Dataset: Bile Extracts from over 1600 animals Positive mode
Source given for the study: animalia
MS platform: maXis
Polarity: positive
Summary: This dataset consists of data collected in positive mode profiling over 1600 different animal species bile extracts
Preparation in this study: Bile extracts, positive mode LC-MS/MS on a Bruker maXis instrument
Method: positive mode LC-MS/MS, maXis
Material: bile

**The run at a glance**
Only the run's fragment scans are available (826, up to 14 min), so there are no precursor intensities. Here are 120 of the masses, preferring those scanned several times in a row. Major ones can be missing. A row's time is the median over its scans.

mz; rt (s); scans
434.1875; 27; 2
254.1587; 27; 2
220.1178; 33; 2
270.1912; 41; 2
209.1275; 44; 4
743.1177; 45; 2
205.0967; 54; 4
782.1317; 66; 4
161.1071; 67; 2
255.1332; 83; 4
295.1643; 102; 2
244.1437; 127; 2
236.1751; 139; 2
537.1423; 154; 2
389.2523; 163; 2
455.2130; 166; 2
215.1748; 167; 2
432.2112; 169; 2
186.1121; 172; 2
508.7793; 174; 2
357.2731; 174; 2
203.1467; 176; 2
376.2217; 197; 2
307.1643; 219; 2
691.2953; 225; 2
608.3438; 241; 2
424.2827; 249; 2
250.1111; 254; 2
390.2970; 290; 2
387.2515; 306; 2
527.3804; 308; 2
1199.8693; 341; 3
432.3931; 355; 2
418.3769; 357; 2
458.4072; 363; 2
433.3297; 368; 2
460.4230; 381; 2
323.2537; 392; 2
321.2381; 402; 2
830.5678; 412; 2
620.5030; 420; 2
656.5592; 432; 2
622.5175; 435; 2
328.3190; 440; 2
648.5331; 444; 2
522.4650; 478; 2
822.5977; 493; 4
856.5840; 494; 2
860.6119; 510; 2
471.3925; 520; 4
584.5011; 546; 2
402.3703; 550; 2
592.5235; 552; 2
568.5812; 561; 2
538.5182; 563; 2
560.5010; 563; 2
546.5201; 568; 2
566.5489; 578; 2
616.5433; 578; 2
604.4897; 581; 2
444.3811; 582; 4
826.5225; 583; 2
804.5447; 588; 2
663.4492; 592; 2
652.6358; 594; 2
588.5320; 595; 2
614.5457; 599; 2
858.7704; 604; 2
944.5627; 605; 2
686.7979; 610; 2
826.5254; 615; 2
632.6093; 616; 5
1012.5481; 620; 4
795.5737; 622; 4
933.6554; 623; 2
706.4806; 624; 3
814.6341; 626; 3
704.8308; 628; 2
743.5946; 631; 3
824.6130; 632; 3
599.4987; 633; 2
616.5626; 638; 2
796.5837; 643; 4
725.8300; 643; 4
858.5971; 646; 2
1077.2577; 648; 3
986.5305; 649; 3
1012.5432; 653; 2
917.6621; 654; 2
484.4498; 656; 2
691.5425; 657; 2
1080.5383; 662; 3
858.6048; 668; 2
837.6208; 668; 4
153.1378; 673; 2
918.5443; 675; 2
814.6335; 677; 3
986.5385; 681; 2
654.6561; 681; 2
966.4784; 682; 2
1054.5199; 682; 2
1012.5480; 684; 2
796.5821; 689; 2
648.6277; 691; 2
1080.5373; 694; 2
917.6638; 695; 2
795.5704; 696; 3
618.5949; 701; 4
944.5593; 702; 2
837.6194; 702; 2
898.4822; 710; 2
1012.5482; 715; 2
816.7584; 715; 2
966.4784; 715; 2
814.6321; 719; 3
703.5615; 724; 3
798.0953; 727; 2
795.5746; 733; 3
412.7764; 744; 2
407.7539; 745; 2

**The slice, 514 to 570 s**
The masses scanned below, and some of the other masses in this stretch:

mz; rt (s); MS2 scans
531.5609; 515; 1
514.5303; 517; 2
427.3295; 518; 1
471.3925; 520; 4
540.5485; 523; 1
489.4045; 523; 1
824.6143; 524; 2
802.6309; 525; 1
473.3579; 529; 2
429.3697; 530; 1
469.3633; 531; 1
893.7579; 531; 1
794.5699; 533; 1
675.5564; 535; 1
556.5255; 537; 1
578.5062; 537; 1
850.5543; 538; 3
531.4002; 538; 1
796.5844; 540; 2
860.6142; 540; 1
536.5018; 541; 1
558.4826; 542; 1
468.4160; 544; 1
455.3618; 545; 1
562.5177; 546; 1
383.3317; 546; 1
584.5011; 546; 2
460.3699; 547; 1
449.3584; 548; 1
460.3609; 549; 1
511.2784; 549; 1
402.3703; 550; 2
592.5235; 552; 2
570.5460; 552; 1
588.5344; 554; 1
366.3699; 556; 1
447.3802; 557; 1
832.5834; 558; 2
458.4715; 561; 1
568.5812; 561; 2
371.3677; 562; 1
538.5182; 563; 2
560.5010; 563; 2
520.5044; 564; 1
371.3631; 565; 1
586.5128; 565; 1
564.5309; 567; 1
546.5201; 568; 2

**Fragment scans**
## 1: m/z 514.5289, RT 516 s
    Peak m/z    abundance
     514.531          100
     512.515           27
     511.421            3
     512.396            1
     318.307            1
Tentative formulas, best first: C36H68N+ 0.19. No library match.

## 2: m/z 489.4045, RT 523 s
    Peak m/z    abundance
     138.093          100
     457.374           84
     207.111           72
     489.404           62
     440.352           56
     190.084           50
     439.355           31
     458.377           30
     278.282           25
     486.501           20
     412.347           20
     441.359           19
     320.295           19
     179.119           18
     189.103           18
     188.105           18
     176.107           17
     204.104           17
Tentative composition C30H53N2O3+. Another ion of the same compound would help confirm this.
Peaks: 489.404 C30H53N2O3+ precursor | 457.374 C29H49N2O2+ loss of CH4O | 440.352 C29H46NO2+ | 320.295 C21H38NO+ | 278.282 C19H36N+ | 207.111 C11H15N2O2+ | 189.103 C11H13N2O+ | 188.105 C12H14NO+ | 179.119 C10H15N2O+ | 176.107 C11H14NO+

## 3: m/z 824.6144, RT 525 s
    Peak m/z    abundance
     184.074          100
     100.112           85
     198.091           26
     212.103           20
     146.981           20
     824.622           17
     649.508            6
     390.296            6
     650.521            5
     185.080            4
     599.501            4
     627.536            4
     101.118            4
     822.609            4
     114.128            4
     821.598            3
Tentative composition C45H88NNaO8P+. Likely class: Glycerophospholipids. Another ion of the same compound would help confirm this.
Peaks: 824.622 C45H88NNaO8P+ precursor | 627.536 C39H72NaO4+ | 599.501 C37H68NaO4+ | 390.296 C22H41NNaO3+ | 198.091 C13H12NO+ | 185.080 C9H13O4+ | 146.981 C2H5NaO4P+ | 100.112 C6H14N+

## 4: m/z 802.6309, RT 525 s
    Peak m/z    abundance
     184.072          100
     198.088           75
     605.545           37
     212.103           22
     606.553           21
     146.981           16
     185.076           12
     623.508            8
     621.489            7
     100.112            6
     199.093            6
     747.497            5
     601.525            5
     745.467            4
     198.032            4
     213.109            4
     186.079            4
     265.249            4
Likely formula C45H88NO8P ([M+H]+, ion C45H89NO8P+). Likely class: Glycerophospholipids.
Peaks: 621.489 C34H70O7P+ | 606.553 C35H77NO4P+ | 212.103 C7H19NO4P+ | 198.088 C6H17NO4P+ | 184.072 C5H15NO4P+ | 100.112 C6H14N+

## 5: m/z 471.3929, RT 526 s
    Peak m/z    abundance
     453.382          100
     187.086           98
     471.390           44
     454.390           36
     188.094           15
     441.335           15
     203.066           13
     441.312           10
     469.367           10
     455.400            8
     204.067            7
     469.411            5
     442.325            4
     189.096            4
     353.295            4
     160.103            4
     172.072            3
Likely formula C30H50N2O2 ([M+H]+, ion C30H51N2O2+).
Peaks: 471.390 C30H51N2O2+ precursor | 453.382 C30H49N2O+ loss of H2O | 187.086 C11H11N2O+

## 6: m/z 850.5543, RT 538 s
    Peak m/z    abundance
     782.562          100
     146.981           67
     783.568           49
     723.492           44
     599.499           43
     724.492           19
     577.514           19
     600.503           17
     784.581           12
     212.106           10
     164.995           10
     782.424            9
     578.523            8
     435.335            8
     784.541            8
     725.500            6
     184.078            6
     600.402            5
Tentative composition C45H82NNaO10P+. Another ion of the same compound would help confirm this.
Peaks: 212.106 C14H14NO+ | 146.981 C2H5NaO4P+

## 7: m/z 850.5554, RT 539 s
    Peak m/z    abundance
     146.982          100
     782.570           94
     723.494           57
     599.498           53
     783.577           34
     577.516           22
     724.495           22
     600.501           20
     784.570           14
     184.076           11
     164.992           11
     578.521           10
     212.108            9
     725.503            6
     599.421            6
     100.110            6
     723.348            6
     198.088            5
Tentative composition C45H82NNaO10P+. Another ion of the same compound would help confirm this.
Peaks: 599.421 C35H61NaO4P+ | 212.108 C14H14NO+ | 184.076 C12H10NO+ | 164.992 C2H7NaO5P+ | 146.982 C2H5NaO4P+

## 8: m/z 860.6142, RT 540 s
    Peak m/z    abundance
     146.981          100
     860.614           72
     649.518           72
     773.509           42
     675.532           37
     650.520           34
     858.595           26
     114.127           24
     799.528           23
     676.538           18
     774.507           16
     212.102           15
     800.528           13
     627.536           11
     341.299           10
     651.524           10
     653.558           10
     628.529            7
Tentative composition C50H87NO8P+. This scan alone may not settle the call.
Peaks: 860.614 C50H87NO8P+ precursor | 774.507 C44H73NO8P+ loss of C6H14 | 773.509 C45H74O8P+ loss of C5H13N | 628.529 C40H70NO4+ | 627.536 C41H71O4+ | 114.127 C7H16N+

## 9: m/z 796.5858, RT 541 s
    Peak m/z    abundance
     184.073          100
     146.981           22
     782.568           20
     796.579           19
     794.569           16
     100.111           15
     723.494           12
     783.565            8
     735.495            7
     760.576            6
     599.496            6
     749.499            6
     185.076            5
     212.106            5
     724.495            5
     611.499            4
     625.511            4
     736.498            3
Tentative composition C45H83NO8P+.
Peaks: 796.579 C45H83NO8P+ precursor | 782.568 C44H81NO8P+ loss of CH2 | 723.494 C41H72O8P+ loss of C4H11N | 184.073 C5H15NO4P+ | 100.111 C6H14N+

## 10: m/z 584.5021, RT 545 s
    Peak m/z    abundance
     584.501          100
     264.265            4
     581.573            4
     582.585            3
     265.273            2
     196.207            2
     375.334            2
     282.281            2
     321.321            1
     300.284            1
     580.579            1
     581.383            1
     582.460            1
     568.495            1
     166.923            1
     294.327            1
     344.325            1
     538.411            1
The ion is C36H67NNaO3+. Another ion of the same compound would help confirm this.

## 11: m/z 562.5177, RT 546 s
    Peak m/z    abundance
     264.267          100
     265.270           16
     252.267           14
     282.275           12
Level 3: Cer 18:1;O2/18:2 | C36H67NO3 | [M+H]+.
Peaks: 264.267 C18H34N+ | 252.267 C17H34N+

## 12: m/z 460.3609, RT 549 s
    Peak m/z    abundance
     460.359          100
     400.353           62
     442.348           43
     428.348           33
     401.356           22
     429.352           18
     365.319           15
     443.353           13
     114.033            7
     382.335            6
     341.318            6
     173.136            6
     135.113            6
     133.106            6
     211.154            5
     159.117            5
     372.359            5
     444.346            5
By mass alone: 159.117 C12H15+. Tentative formulas, best first: C29H50NOS+ 0.12. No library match.

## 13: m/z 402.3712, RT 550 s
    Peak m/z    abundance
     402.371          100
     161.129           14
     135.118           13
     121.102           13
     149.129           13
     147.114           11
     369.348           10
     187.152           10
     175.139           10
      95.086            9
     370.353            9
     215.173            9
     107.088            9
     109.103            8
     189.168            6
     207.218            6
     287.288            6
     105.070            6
By mass alone: 121.102 C9H13+, 95.086 C7H11+. Formula: undetermined. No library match.

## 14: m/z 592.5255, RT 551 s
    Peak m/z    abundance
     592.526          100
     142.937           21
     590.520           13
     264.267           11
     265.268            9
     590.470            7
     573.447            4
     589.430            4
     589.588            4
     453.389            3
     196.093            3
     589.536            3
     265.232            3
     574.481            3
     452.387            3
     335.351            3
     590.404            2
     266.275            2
The ion is C37H70NO4+. This scan alone may not settle the call.

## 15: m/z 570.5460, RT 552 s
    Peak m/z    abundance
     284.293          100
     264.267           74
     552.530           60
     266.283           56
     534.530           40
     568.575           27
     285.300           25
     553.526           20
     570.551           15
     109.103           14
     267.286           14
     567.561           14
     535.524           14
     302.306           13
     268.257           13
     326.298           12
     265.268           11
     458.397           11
A weak lead: Cer 35:0;O3, C35H71NO4, [M+H]+.
Peaks: 570.551 C35H72NO4+ precursor | 552.530 C35H70NO3+ loss of H2O | 302.306 C18H40NO2+ | 284.293 C18H38NO+ | 266.283 C18H36N+ | 264.267 C18H34N+

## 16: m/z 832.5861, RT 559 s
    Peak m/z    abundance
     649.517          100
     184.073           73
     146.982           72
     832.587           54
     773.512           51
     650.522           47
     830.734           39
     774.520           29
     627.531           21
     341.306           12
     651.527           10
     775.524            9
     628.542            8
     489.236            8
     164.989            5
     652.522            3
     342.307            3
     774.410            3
Tentative composition C46H84NNaO8P+. Likely class: Glycerophospholipids.
Peaks: 832.587 C46H84NNaO8P+ precursor | 773.512 C43H75NaO8P+ loss of C3H9N | 489.236 C25H39NaO6P+ | 341.306 C21H41O3+ | 146.982 C2H5NaO4P+

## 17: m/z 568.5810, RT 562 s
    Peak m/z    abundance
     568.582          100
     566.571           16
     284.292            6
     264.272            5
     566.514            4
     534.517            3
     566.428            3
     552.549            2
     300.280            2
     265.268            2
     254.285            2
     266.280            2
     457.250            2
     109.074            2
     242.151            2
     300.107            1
Reads as inorganic or metal-containing ion. This scan alone may not settle the call.

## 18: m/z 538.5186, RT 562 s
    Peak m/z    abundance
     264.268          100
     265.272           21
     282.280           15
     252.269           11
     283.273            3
Fragments are those of a ceramide. Mass fits Cer 18:1;O2/16:0, C34H67NO3, as [M+H]+.
Peaks: 282.280 C18H36NO+ | 264.268 C18H34N+ | 252.269 C17H34N+

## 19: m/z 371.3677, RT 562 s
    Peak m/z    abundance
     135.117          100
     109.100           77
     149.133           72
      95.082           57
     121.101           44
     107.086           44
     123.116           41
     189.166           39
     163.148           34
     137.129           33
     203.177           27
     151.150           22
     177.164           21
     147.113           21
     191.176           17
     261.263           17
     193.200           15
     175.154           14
Tentative composition C27H47+.
Peaks: 203.177 C15H23+ | 177.164 C13H21+ | 163.148 C12H19+ | 149.133 C11H17+ | 135.117 C10H15+ | 123.116 C9H15+ | 121.101 C9H13+ | 109.100 C8H13+ | 107.086 C8H11+

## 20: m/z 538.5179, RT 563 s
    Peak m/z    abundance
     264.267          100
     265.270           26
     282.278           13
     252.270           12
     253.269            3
Lipid: Cer 18:1;O2/16:0 (C34H67NO3, [M+H]+).
Peaks: 282.278 C18H36NO+ | 264.267 C18H34N+ | 252.270 C17H34N+

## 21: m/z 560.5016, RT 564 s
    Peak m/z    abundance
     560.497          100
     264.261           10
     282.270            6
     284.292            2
Appears at about the same time as scan 18, and the two masses fit one molecule, C34H67NO3, as [M+H]+ there and [M+Na]+ here. The ion is then C34H67NNaO3+.

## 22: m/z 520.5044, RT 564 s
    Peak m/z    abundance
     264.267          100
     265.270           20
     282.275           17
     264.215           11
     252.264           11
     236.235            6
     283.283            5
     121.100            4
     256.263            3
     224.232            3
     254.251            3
Elutes with scan 18, and the two masses fit one molecule, C34H67NO3, as [M+H]+ there and [M+H-H2O]+ here. Lipid: Cer 18:1;O2/16:0 (C34H67NO3, [M+H-H2O]+).
Peaks: 264.267 C18H34N+ | 236.235 C16H30N+

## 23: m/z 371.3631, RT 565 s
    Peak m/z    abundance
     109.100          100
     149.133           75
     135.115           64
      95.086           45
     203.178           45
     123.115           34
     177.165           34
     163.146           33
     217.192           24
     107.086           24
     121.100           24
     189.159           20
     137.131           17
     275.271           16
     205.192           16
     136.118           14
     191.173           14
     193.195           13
The ion is C27H47+. Likely class: Steroids and steroid derivatives.
Peaks: 275.271 C20H35+ loss of C7H12 | 203.178 C15H23+ | 193.195 C14H25+ | 177.165 C13H21+ | 149.133 C11H17+ | 137.131 C10H17+ | 123.115 C9H15+ | 121.100 C9H13+ | 109.100 C8H13+ | 107.086 C8H11+ | 95.086 C7H11+

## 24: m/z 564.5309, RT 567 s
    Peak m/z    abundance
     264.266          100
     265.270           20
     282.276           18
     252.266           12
Cer 18:1;O2/18:1, C36H69NO3, [M+H]+; ceramide by its class-specific fragments. Double-bond positions are not determined.
Peaks: 282.276 C18H36NO+ | 264.266 C18H34N+ | 252.266 C17H34N+

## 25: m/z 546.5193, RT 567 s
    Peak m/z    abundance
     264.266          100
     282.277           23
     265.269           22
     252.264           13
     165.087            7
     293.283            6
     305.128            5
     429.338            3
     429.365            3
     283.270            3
Comes out with scan 24, and together they fit one molecule, C36H69NO3, as [M+H]+ there and [M+H-H2O]+ here. [M+H-H2O]+ of Cer 18:1;O2/18:1, C36H69NO3 (rule-based lipid annotation).
Peaks: 293.283 C20H37O+ | 282.277 C18H36NO+ | 264.266 C18H34N+

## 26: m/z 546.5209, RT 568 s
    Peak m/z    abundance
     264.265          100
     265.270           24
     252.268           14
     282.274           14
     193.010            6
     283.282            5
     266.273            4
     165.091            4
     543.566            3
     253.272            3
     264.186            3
Appears at about the same time as scan 24, and the two masses fit one molecule, C36H69NO3, as [M+H]+ there and [M+H-H2O]+ here. The fragments point to ceramide: Cer 18:1;O2/18:1, C36H69NO3, [M+H-H2O]+. Double-bond positions are not determined.
Peaks: 252.268 C17H34N+

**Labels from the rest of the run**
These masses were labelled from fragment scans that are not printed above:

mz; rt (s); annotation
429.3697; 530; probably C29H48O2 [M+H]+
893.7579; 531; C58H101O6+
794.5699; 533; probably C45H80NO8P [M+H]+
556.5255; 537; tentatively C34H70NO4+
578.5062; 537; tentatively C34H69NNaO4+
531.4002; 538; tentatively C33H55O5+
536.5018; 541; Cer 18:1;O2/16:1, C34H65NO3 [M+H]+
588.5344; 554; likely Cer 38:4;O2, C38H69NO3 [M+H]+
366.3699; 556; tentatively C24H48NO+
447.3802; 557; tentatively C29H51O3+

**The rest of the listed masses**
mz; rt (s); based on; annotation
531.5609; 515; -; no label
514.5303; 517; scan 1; no label
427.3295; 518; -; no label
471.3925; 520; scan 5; probably C30H50N2O2 [M+H]+
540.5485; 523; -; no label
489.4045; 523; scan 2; tentatively C30H53N2O3+
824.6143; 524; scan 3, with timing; probably [M+Na]+ of the molecule that gives 802.6309 (C45H88NO8P)
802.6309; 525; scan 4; probably C45H88NO8P [M+H]+
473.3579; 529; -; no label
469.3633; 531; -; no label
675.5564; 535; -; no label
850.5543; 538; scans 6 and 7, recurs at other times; tentatively C45H82NNaO10P+ (perhaps background, or a peak's tail)
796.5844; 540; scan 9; tentatively C45H83NO8P+
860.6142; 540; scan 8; tentatively C50H87NO8P+
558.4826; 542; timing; probably [M+Na]+ of the molecule that gives 536.5018 (Cer 18:1;O2/16:1)
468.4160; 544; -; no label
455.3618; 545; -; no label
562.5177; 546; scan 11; Cer 18:1;O2/18:2, C36H67NO3 [M+H]+
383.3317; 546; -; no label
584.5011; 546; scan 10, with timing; probably [M+Na]+ of the molecule that gives 562.5177 (Cer 18:1;O2/18:2)
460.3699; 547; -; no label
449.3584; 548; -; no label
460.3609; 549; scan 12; no label
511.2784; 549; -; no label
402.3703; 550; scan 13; no label
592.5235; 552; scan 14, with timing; probably C37H70NO4+, though it may just be [M+Na]+ of the molecule that gives 570.5460 (tentatively Cer 35:0;O3)
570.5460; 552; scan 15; tentatively Cer 35:0;O3, C35H71NO4 [M+H]+
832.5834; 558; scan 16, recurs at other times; tentatively C46H84NNaO8P+ (perhaps background, or a peak's tail)
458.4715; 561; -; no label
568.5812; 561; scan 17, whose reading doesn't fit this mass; no label
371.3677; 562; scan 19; tentatively C27H47+
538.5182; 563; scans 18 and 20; Cer 18:1;O2/16:0, C34H67NO3 [M+H]+
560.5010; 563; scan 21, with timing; probably [M+Na]+ of the molecule that gives 538.5182 (Cer 18:1;O2/16:0)
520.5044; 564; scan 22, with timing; probably [M+H-H2O]+ of the molecule that gives 538.5182 (Cer 18:1;O2/16:0)
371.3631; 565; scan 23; C27H47+
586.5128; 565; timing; probably [M+Na]+ of the molecule that gives 564.5309 (Cer 18:1;O2/18:1)
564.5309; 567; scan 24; Cer 18:1;O2/18:1, C36H69NO3 [M+H]+
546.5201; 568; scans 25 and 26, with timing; probably [M+H-H2O]+ of the molecule that gives 564.5309 (Cer 18:1;O2/18:1)

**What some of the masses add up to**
- At 525 s, 2 masses probably come from one molecule, C45H88NO8P: 802.6309 [M+H]+ and 824.6143 [M+Na]+.
- At 541 s, 2 masses probably come from one molecule, Cer 18:1;O2/16:1 (C34H65NO3): 536.5018 [M+H]+ and 558.4826 [M+Na]+.
- At 546 s, 2 masses probably come from one molecule, Cer 18:1;O2/18:2 (C36H67NO3): 562.5177 [M+H]+ and 584.5011 [M+Na]+.
- At 563 s, 3 masses probably come from one molecule, Cer 18:1;O2/16:0 (C34H67NO3): 538.5182 [M+H]+, 560.5010 [M+Na]+ and 520.5044 [M+H-H2O]+.
- At 567 s, 3 masses probably come from one molecule, Cer 18:1;O2/18:1 (C36H69NO3): 564.5309 [M+H]+, 586.5128 [M+Na]+ and 546.5201 [M+H-H2O]+.